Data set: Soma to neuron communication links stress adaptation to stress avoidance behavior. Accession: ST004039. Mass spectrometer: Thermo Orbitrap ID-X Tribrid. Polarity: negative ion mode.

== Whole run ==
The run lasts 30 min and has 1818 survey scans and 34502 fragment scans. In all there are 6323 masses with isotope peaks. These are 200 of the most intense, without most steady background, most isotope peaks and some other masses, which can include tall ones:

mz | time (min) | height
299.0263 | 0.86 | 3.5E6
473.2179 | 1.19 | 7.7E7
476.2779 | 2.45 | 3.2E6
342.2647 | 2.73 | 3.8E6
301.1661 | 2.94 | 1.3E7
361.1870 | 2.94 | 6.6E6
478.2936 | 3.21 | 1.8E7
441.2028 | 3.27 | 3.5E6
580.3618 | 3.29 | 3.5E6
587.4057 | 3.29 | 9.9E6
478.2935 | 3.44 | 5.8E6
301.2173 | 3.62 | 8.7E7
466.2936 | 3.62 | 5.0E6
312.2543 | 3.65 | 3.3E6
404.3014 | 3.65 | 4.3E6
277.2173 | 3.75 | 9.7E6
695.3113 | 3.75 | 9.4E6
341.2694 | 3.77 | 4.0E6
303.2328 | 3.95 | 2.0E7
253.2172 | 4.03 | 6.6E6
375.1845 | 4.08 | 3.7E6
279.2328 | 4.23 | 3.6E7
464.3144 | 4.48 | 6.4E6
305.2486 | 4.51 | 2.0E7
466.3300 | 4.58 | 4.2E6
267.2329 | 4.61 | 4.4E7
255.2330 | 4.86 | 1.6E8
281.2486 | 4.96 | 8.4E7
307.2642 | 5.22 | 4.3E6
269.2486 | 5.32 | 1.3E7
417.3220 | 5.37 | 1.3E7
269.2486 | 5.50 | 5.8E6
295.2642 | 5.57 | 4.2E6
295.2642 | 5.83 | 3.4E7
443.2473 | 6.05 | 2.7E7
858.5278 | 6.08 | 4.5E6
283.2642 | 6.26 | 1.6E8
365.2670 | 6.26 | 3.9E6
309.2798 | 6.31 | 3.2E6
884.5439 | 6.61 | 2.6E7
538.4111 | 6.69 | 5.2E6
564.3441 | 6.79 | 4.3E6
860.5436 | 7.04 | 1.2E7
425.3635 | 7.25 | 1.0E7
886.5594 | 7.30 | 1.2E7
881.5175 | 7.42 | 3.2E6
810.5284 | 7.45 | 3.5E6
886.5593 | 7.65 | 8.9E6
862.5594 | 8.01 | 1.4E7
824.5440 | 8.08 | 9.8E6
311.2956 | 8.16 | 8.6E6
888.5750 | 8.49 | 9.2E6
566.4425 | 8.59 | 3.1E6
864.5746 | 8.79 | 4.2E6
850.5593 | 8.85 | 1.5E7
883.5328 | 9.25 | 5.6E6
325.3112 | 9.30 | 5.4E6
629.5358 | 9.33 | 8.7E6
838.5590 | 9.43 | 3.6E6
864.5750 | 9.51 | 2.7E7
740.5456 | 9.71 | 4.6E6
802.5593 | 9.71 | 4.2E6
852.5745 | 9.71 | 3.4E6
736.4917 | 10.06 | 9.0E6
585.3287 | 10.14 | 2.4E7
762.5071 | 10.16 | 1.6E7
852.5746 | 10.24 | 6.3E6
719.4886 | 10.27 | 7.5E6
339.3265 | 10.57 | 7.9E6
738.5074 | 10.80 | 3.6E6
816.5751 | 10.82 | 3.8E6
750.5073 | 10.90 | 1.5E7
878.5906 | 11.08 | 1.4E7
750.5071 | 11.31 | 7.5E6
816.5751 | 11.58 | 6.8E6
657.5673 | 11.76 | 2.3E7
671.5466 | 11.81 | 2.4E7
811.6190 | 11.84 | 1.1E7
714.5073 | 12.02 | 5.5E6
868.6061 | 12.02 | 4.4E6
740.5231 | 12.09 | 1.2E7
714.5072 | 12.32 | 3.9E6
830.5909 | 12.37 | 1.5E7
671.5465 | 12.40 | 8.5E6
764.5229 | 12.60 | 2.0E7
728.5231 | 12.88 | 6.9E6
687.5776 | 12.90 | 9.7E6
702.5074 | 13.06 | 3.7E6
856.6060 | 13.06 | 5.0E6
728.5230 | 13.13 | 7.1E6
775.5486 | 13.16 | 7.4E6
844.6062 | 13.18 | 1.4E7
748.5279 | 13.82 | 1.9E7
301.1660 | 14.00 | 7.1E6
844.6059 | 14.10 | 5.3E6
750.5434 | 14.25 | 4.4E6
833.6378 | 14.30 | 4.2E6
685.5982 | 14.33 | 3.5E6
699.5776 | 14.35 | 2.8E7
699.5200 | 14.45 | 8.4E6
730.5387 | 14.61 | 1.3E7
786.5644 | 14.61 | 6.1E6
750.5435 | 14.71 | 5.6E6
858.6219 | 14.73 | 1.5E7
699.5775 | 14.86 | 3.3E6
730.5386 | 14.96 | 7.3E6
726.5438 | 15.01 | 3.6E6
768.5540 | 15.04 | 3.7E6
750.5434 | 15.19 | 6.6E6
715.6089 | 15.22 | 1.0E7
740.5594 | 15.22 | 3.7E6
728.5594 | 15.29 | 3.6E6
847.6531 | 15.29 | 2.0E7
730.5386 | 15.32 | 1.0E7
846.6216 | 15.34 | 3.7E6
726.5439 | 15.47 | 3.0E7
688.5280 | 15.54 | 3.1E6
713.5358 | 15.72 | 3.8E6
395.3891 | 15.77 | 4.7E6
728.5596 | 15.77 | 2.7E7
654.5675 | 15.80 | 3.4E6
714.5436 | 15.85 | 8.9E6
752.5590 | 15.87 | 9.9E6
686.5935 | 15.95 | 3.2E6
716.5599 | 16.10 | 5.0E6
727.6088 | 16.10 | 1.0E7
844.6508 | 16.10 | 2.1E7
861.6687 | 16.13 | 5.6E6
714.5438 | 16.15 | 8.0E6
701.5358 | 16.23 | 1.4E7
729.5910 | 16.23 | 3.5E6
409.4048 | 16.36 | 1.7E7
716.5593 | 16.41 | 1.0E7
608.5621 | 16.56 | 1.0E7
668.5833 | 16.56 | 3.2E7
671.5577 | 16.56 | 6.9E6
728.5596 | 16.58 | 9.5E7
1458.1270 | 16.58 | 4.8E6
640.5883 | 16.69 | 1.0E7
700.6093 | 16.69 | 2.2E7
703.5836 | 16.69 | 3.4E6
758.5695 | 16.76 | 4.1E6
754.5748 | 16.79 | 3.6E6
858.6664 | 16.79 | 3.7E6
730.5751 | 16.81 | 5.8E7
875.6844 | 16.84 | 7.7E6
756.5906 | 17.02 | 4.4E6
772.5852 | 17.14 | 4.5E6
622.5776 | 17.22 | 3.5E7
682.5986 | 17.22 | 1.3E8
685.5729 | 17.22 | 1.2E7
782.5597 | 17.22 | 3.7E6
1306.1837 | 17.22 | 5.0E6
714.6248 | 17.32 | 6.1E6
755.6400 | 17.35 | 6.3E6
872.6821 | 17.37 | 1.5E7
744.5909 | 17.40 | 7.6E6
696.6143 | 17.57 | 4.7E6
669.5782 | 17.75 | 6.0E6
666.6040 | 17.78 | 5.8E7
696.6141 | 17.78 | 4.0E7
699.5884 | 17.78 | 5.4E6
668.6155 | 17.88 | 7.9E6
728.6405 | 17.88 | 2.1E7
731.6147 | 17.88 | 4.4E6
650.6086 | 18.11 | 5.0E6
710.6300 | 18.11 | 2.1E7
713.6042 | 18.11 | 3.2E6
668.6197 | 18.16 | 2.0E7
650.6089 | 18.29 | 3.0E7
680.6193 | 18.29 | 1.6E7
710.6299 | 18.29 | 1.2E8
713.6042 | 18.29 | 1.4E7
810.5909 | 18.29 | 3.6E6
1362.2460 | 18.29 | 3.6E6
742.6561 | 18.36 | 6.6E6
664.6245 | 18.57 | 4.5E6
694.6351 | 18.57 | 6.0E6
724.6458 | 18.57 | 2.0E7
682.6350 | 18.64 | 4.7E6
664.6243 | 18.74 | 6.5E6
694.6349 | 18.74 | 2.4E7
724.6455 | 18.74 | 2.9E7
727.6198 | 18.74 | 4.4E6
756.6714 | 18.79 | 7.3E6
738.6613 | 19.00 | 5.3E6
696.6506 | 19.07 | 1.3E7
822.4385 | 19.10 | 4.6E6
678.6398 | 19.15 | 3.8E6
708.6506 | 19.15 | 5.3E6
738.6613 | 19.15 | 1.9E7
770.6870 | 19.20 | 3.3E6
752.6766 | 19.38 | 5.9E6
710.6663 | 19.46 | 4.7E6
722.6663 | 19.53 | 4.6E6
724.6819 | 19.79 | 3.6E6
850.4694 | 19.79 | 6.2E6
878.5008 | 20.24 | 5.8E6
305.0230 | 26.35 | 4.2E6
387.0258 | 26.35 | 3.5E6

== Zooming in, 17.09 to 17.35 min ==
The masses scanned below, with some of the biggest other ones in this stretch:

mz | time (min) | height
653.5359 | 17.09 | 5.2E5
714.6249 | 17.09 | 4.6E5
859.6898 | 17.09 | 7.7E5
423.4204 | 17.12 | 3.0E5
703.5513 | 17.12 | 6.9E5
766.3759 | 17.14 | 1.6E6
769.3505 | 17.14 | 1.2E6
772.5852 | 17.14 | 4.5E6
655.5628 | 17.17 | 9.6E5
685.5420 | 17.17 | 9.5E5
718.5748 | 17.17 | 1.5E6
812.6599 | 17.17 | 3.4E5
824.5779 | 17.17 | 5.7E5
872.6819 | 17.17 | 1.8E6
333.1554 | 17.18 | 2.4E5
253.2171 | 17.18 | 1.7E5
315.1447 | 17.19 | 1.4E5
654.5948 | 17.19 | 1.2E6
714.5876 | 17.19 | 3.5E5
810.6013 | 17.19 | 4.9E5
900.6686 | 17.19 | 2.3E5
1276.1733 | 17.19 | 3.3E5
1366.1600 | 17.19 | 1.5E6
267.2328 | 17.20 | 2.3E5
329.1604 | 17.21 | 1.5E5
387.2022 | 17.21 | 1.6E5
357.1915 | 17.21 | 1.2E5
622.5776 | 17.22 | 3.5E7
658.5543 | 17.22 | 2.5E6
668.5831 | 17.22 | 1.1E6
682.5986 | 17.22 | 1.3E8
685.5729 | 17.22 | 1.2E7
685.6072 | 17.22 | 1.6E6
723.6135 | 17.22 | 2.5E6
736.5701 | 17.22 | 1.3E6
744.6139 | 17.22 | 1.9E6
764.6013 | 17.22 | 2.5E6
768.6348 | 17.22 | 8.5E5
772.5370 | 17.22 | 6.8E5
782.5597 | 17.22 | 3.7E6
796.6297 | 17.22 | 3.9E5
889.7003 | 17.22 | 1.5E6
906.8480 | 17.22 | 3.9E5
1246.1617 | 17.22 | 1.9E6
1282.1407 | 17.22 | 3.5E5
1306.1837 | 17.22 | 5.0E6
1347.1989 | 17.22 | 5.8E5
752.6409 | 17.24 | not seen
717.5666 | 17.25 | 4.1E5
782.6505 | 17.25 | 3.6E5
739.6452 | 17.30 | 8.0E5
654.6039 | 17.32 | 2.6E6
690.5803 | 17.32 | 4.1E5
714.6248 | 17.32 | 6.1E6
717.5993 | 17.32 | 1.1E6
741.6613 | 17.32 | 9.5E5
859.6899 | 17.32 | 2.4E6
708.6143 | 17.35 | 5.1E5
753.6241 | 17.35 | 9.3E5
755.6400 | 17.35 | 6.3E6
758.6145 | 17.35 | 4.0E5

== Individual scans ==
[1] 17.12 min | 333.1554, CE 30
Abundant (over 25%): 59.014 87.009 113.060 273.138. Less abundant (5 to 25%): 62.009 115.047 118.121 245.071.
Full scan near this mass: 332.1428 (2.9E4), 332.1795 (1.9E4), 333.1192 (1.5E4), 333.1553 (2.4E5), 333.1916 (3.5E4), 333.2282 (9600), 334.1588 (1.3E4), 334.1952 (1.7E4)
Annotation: Composition C15H25O8-; not identified further. This scan alone may not settle the call. (p = 0.93).
Annotated peaks:
  59.014 C2H3O2-
  87.009 C3H3O3-
  113.060 C6H9O2-

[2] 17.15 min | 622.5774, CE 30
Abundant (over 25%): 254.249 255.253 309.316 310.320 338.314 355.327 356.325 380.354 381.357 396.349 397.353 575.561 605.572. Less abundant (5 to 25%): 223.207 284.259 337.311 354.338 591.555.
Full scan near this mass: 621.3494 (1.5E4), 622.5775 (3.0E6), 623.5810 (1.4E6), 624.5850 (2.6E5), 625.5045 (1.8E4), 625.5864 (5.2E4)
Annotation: Composition C39H76NO4-; not identified further.

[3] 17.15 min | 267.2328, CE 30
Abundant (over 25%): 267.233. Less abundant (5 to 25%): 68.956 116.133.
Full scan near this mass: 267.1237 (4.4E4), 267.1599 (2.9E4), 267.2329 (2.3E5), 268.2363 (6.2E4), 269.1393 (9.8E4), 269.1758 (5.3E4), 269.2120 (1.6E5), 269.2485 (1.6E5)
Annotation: Composition C17H31O2-; not identified further. May be an in-source fragment.

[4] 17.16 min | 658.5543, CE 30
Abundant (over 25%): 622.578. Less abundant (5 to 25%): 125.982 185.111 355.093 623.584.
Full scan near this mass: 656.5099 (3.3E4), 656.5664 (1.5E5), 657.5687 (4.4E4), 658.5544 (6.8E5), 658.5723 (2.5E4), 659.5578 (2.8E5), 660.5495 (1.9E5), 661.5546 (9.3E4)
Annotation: Elutes with scan 2, and the two masses fit one molecule, C39H77NO4, as [M-H]- there and [M+Cl]- here. Without that clue: Reads as inorganic or metal-containing ion. (p = 0.65)

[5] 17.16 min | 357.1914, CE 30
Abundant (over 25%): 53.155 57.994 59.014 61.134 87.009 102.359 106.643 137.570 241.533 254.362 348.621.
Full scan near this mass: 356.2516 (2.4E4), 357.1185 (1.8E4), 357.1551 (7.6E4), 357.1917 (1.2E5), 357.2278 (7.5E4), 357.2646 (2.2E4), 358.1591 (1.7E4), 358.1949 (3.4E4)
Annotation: Tentative composition C18H29O7-. Some main peaks are unassigned, so the spectrum may be mixed. The spectrum may be mixed.

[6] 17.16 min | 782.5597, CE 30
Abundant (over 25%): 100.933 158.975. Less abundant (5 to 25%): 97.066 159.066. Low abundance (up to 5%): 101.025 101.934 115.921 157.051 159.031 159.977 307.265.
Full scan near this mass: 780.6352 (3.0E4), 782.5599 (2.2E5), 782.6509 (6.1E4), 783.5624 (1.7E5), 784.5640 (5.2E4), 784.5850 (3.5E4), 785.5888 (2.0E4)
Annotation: Unassigned.

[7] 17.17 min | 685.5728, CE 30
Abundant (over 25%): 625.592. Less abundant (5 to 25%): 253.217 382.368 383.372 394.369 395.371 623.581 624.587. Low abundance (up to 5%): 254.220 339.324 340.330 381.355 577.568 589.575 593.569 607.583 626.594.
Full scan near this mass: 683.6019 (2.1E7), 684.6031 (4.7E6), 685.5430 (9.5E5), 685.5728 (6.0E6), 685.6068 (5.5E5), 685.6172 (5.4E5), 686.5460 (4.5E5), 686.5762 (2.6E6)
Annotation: Comes out with scan 2, and together they fit one molecule, C39H77NO4, as [M-H]- there and [M+NO3]- here. From this scan alone: Reads as inorganic or metal-containing ion. This scan alone may not settle the call. (p = 0.78)

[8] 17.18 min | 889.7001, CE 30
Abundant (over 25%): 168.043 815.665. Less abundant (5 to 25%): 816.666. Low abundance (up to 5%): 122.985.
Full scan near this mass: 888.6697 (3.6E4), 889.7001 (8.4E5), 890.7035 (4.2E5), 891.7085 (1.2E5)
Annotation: [M+CH3COO]- of SM 42:1;O3, C47H95N2O7P. (p = 0.96).
Annotated peaks:
  168.043 C4H11NO4P-
  815.665 C46H92N2O7P-

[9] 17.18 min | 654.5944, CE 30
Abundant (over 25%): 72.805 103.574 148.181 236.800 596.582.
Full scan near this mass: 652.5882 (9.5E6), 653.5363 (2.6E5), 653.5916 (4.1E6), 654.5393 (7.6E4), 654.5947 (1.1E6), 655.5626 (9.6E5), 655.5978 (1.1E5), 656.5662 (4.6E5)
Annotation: Tentative composition C40H78NO5-. What was isolated is the M+2 isotope of that ion.

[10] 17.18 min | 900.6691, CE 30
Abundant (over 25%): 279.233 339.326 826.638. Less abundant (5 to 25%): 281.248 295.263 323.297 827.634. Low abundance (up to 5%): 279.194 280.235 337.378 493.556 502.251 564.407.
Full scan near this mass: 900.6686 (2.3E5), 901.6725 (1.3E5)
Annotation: Level 3: PC 18:2_22:0 | C48H92NO8P | [M+CH3COO]-. Chain lengths come from the fragments; sn-positions and double-bond positions are open.
Annotated peaks:
  279.233 C18H31O2-
  281.248 C18H33O2-

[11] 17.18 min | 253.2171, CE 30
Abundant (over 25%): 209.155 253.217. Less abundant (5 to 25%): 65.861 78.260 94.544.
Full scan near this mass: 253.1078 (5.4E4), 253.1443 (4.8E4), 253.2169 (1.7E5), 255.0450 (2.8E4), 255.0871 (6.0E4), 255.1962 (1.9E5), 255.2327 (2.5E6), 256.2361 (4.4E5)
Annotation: Composition C16H29O2-; not identified further. This scan alone may not settle the call.

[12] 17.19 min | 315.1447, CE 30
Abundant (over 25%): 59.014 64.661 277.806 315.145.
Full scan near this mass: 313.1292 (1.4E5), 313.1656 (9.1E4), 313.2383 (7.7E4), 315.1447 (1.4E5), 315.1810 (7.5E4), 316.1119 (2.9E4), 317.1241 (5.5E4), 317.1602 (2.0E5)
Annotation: Tentative composition C15H23O7-. This scan alone may not settle the call. (p = 0.71).
Annotated peaks:
  59.014 C2H3O2-
  315.145 precursor

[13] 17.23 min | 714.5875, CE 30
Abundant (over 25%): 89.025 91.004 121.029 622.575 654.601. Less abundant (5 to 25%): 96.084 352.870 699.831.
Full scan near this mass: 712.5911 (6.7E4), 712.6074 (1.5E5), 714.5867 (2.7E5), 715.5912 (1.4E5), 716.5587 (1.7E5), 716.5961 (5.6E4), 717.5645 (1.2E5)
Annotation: Composition C41H80NO8-; not identified further. Another ion of the same compound would help confirm this. (p = 0.91).
Annotated peaks:
  89.025 C3H5O3-
  91.004 C2H3O4-
  121.029 C7H5O2-

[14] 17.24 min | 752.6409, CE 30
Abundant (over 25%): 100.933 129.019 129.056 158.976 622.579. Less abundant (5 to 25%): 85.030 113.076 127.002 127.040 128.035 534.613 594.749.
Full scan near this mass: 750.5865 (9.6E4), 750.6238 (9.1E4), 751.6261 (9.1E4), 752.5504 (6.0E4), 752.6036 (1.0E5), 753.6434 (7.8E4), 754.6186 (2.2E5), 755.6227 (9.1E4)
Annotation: Tentative composition C45H86NO7-. Another ion of the same compound would help confirm this. (p = 0.79).
Annotated peaks:
  85.030 C4H5O2-
  127.040 C6H7O3-
  128.035 C5H6NO3-
  129.019 C5H5O4-
  129.056 C6H9O3-
  622.579 C39H76NO4-

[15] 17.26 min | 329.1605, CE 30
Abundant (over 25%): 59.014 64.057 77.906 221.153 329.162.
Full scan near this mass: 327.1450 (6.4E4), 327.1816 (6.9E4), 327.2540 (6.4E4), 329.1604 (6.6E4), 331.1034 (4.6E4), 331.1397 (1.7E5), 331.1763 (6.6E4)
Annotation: Tentative composition C16H25O7-. This scan alone may not settle the call. (p = 0.78).
Annotated peaks:
  59.014 C2H3O2-
  329.162 precursor

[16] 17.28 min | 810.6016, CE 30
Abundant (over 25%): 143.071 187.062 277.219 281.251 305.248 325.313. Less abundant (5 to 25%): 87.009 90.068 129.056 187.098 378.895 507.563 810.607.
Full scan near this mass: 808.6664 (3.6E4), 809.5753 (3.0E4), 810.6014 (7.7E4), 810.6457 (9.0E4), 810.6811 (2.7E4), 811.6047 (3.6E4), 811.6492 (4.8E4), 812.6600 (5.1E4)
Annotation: Tentative composition C46H85NO8P-. (p = 0.76) Class: Glycerophospholipids. The spectrum may be mixed.
Annotated peaks:
  87.009 C3H3O3-
  129.056 C6H9O3-
  143.071 C7H11O3-
  187.062 C8H11O5-
  187.098 C9H15O4-
  305.248 C20H33O2-
  810.607 precursor

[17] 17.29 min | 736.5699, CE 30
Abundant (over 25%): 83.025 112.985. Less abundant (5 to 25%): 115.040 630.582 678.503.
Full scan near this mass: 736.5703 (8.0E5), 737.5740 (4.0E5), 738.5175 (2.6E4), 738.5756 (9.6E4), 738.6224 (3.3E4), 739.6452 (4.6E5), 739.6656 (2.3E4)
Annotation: Appears at about the same time as scan 2, and the two masses fit one molecule, C39H77NO4, as [M-H]- there and [M+CF3COO]- here. Likely the lipid Cer 39:1;O3 (C39H77NO4, [M+CF3COO]-). Another ion of the same compound would help confirm this. (p = 0.85).
Annotated peaks:
  112.985 C2F3O2-
  115.040 C5H7O3-
  630.582 C39H75F3NO-

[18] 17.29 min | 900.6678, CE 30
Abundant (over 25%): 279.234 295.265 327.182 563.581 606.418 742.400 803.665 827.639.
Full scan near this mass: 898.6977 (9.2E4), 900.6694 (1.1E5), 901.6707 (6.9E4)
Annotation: Composition C50H95NO10P-; not identified further. (p = 0.97). Class: Glycerophospholipids. This scan alone may not settle the call.
Annotated peaks:
  279.234 C18H31O2-
  803.665 C49H89NO7-•
  827.639 C47H90NO8P-•

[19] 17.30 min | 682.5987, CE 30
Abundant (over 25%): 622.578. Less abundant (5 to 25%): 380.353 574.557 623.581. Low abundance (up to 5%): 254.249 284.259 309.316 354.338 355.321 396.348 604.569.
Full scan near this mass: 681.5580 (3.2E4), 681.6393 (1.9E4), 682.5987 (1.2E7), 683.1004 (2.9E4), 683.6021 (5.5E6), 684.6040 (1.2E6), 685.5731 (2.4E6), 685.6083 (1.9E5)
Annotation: Composition C41H80NO6-; not identified further. (p = 1.00).
Annotated peaks:
  309.316 C21H41O-
  380.353 C24H46NO2-
  574.557 C38H72NO2-
  622.578 C39H76NO4-

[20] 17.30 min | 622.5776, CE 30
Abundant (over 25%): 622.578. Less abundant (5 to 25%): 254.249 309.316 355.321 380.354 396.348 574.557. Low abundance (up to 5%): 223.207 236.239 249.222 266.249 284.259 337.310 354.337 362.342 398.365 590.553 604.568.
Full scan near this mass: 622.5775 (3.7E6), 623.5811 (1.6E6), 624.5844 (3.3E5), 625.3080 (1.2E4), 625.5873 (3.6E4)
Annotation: Elutes with scan 17, and together they fit one molecule, C39H77NO4, as [M+CF3COO]- there and [M-H]- here. So this ion is probably C39H76NO4-.
Annotated peaks:
  223.207 C15H27O-
  236.239 C16H30N-
  249.222 C17H29O-
  254.249 C16H32NO-
  266.249 C17H32NO-
  284.259 C17H34NO2-
  309.316 C21H41O-
  354.337 C22H44NO2-
  355.321 C22H43O3-
  362.342 C24H44NO-
  380.354 C24H46NO2-
  396.348 C24H46NO3-
  398.365 C24H48NO3-
  574.557 C38H72NO2-
  590.553 C38H72NO3-
  604.568 C39H74NO3-
  622.578 precursor

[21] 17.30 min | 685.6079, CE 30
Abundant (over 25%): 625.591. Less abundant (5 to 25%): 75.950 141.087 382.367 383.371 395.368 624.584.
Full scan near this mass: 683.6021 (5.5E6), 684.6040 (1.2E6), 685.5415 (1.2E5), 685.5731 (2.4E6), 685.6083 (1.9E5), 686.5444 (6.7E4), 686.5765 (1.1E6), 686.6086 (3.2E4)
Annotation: Ranked ion formulas (unconfirmed): C40H81N2O6-, score 0.14. The spectrum may be mixed.

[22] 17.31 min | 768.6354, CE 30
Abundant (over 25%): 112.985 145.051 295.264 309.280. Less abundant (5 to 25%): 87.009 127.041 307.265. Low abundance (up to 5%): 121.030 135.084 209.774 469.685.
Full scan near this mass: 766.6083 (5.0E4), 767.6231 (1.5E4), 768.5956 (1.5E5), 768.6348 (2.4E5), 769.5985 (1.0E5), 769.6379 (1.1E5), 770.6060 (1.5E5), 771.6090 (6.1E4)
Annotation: Unassigned.

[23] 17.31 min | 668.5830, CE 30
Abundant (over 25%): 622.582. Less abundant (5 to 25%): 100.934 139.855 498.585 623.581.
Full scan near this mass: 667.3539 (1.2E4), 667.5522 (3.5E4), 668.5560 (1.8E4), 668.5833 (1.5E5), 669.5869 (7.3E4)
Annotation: Elutes with scan 17, and the two masses fit one molecule, C39H77NO4, as [M+CF3COO]- there and [M+HCOO]- here. That would make the ion C40H78NO6-.

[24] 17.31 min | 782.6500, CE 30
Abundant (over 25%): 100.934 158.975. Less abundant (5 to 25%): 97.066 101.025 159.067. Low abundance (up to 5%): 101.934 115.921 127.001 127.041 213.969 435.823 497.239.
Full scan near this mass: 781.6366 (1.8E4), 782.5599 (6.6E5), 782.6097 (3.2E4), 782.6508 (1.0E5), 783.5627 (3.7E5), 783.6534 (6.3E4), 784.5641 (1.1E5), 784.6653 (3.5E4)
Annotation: No annotation. The spectrum may be mixed.

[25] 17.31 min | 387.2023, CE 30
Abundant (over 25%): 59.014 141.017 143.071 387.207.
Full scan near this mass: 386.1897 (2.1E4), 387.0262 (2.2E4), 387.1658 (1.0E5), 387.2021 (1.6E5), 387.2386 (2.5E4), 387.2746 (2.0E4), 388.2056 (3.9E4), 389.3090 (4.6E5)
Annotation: Tentative composition C19H31O8-. (p = 0.57) The spectrum may be mixed.
Annotated peaks:
  59.014 C2H3O2-
  143.071 C7H11O3-
  387.207 precursor

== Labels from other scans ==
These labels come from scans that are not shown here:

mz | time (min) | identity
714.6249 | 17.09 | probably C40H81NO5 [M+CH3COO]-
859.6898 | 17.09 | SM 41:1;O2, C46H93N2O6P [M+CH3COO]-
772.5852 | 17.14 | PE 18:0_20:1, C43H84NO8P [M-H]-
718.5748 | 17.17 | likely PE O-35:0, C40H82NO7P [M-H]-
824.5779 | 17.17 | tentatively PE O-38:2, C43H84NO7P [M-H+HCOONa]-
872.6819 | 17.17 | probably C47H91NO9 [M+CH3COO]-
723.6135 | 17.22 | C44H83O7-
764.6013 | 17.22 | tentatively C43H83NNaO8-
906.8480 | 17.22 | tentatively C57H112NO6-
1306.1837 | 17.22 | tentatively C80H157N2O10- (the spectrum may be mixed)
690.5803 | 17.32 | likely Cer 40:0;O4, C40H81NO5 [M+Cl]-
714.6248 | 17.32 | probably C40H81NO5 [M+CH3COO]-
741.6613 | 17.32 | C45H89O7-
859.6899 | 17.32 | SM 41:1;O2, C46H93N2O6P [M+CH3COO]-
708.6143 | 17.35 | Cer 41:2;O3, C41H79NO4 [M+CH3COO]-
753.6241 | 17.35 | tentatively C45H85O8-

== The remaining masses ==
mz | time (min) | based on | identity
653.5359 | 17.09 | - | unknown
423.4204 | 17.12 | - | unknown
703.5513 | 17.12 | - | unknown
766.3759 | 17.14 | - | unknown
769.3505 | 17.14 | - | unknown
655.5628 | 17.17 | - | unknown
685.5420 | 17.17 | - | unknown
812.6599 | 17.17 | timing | probably [M-H]- of the molecule that gives 872.6819 (C47H91NO9)
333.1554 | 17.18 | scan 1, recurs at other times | probably C15H25O8- (perhaps background, or a peak's tail)
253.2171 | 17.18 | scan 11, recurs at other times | probably C16H29O2- (perhaps background, or a peak's tail)
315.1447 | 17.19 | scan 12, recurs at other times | tentatively C15H23O7- (perhaps background, or a peak's tail)
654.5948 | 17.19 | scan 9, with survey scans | probably an isotope peak of 652.5883
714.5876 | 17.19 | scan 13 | probably C41H80NO8-
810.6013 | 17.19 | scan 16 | tentatively C46H85NO8P- (the spectrum may be mixed)
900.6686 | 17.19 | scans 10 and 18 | PC 18:2_22:0, C48H92NO8P [M+CH3COO]-
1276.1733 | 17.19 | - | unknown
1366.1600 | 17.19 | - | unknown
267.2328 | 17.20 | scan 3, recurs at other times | probably C17H31O2- (perhaps background, or a peak's tail)
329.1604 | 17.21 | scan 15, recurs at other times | tentatively C16H25O7- (perhaps background, or a peak's tail)
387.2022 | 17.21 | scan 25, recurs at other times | tentatively C19H31O8- (the spectrum may be mixed) (perhaps background, or a peak's tail)
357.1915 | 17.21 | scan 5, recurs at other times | tentatively C18H29O7- (the spectrum may be mixed) (perhaps background, or a peak's tail)
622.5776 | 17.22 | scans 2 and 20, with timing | probably [M-H]- of the molecule that gives 736.5701 (likely Cer 39:1;O3)
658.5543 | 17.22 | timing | probably [M+Cl]- of the molecule that gives 736.5701 (likely Cer 39:1;O3)
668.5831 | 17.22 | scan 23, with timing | probably [M+HCOO]- of the molecule that gives 736.5701 (likely Cer 39:1;O3)
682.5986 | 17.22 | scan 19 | C41H80NO6-
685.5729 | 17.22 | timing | probably [M+NO3]- of the molecule that gives 736.5701 (likely Cer 39:1;O3)
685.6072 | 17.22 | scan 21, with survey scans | probably an isotope peak of 682.5986
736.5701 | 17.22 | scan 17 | likely Cer 39:1;O3, C39H77NO4 [M+CF3COO]-
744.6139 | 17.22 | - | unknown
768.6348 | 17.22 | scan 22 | unknown
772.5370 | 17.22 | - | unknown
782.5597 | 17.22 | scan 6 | unknown
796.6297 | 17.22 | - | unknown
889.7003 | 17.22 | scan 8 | SM 42:1;O3, C47H95N2O7P [M+CH3COO]-
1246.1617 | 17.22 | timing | probably [2M-H]- of the molecule that gives 736.5701 (likely Cer 39:1;O3)
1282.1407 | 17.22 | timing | probably [M+Cl]- of the molecule that gives 1306.1837 (tentatively C78H154N2O8)
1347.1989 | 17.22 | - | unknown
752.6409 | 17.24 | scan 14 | tentatively C45H86NO7- (not in the survey scan, so doubtful)
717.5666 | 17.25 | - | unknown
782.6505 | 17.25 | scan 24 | unknown
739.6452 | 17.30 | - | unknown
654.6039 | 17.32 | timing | probably [M-H]- of the molecule that gives 690.5803 (likely Cer 40:0;O4)
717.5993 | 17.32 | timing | probably [M+NO3]- of the molecule that gives 690.5803 (likely Cer 40:0;O4)
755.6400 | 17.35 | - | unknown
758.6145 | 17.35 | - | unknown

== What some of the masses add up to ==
- At 17.17 min, 2 masses probably come from one molecule, C47H91NO9: 872.6819 [M+CH3COO]- and 812.6599 [M-H]-.
- At 17.22 min, 6 masses probably come from one molecule, likely Cer 39:1;O3 (C39H77NO4): 736.5701 [M+CF3COO]-, 622.5776 [M-H]-, 668.5831 [M+HCOO]-, 658.5543 [M+Cl]-, 685.5729 [M+NO3]- and 1246.1617 [2M-H]-.
- At 17.22 min, 2 masses probably come from one molecule, C78H154N2O8: 1306.1837 [M+CH3COO]- and 1282.1407 [M+Cl]-.
- At 17.32 min, 3 masses probably come from one molecule, likely Cer 40:0;O4 (C40H81NO5): 690.5803 [M+Cl]-, 654.6039 [M-H]- and 717.5993 [M+NO3]-.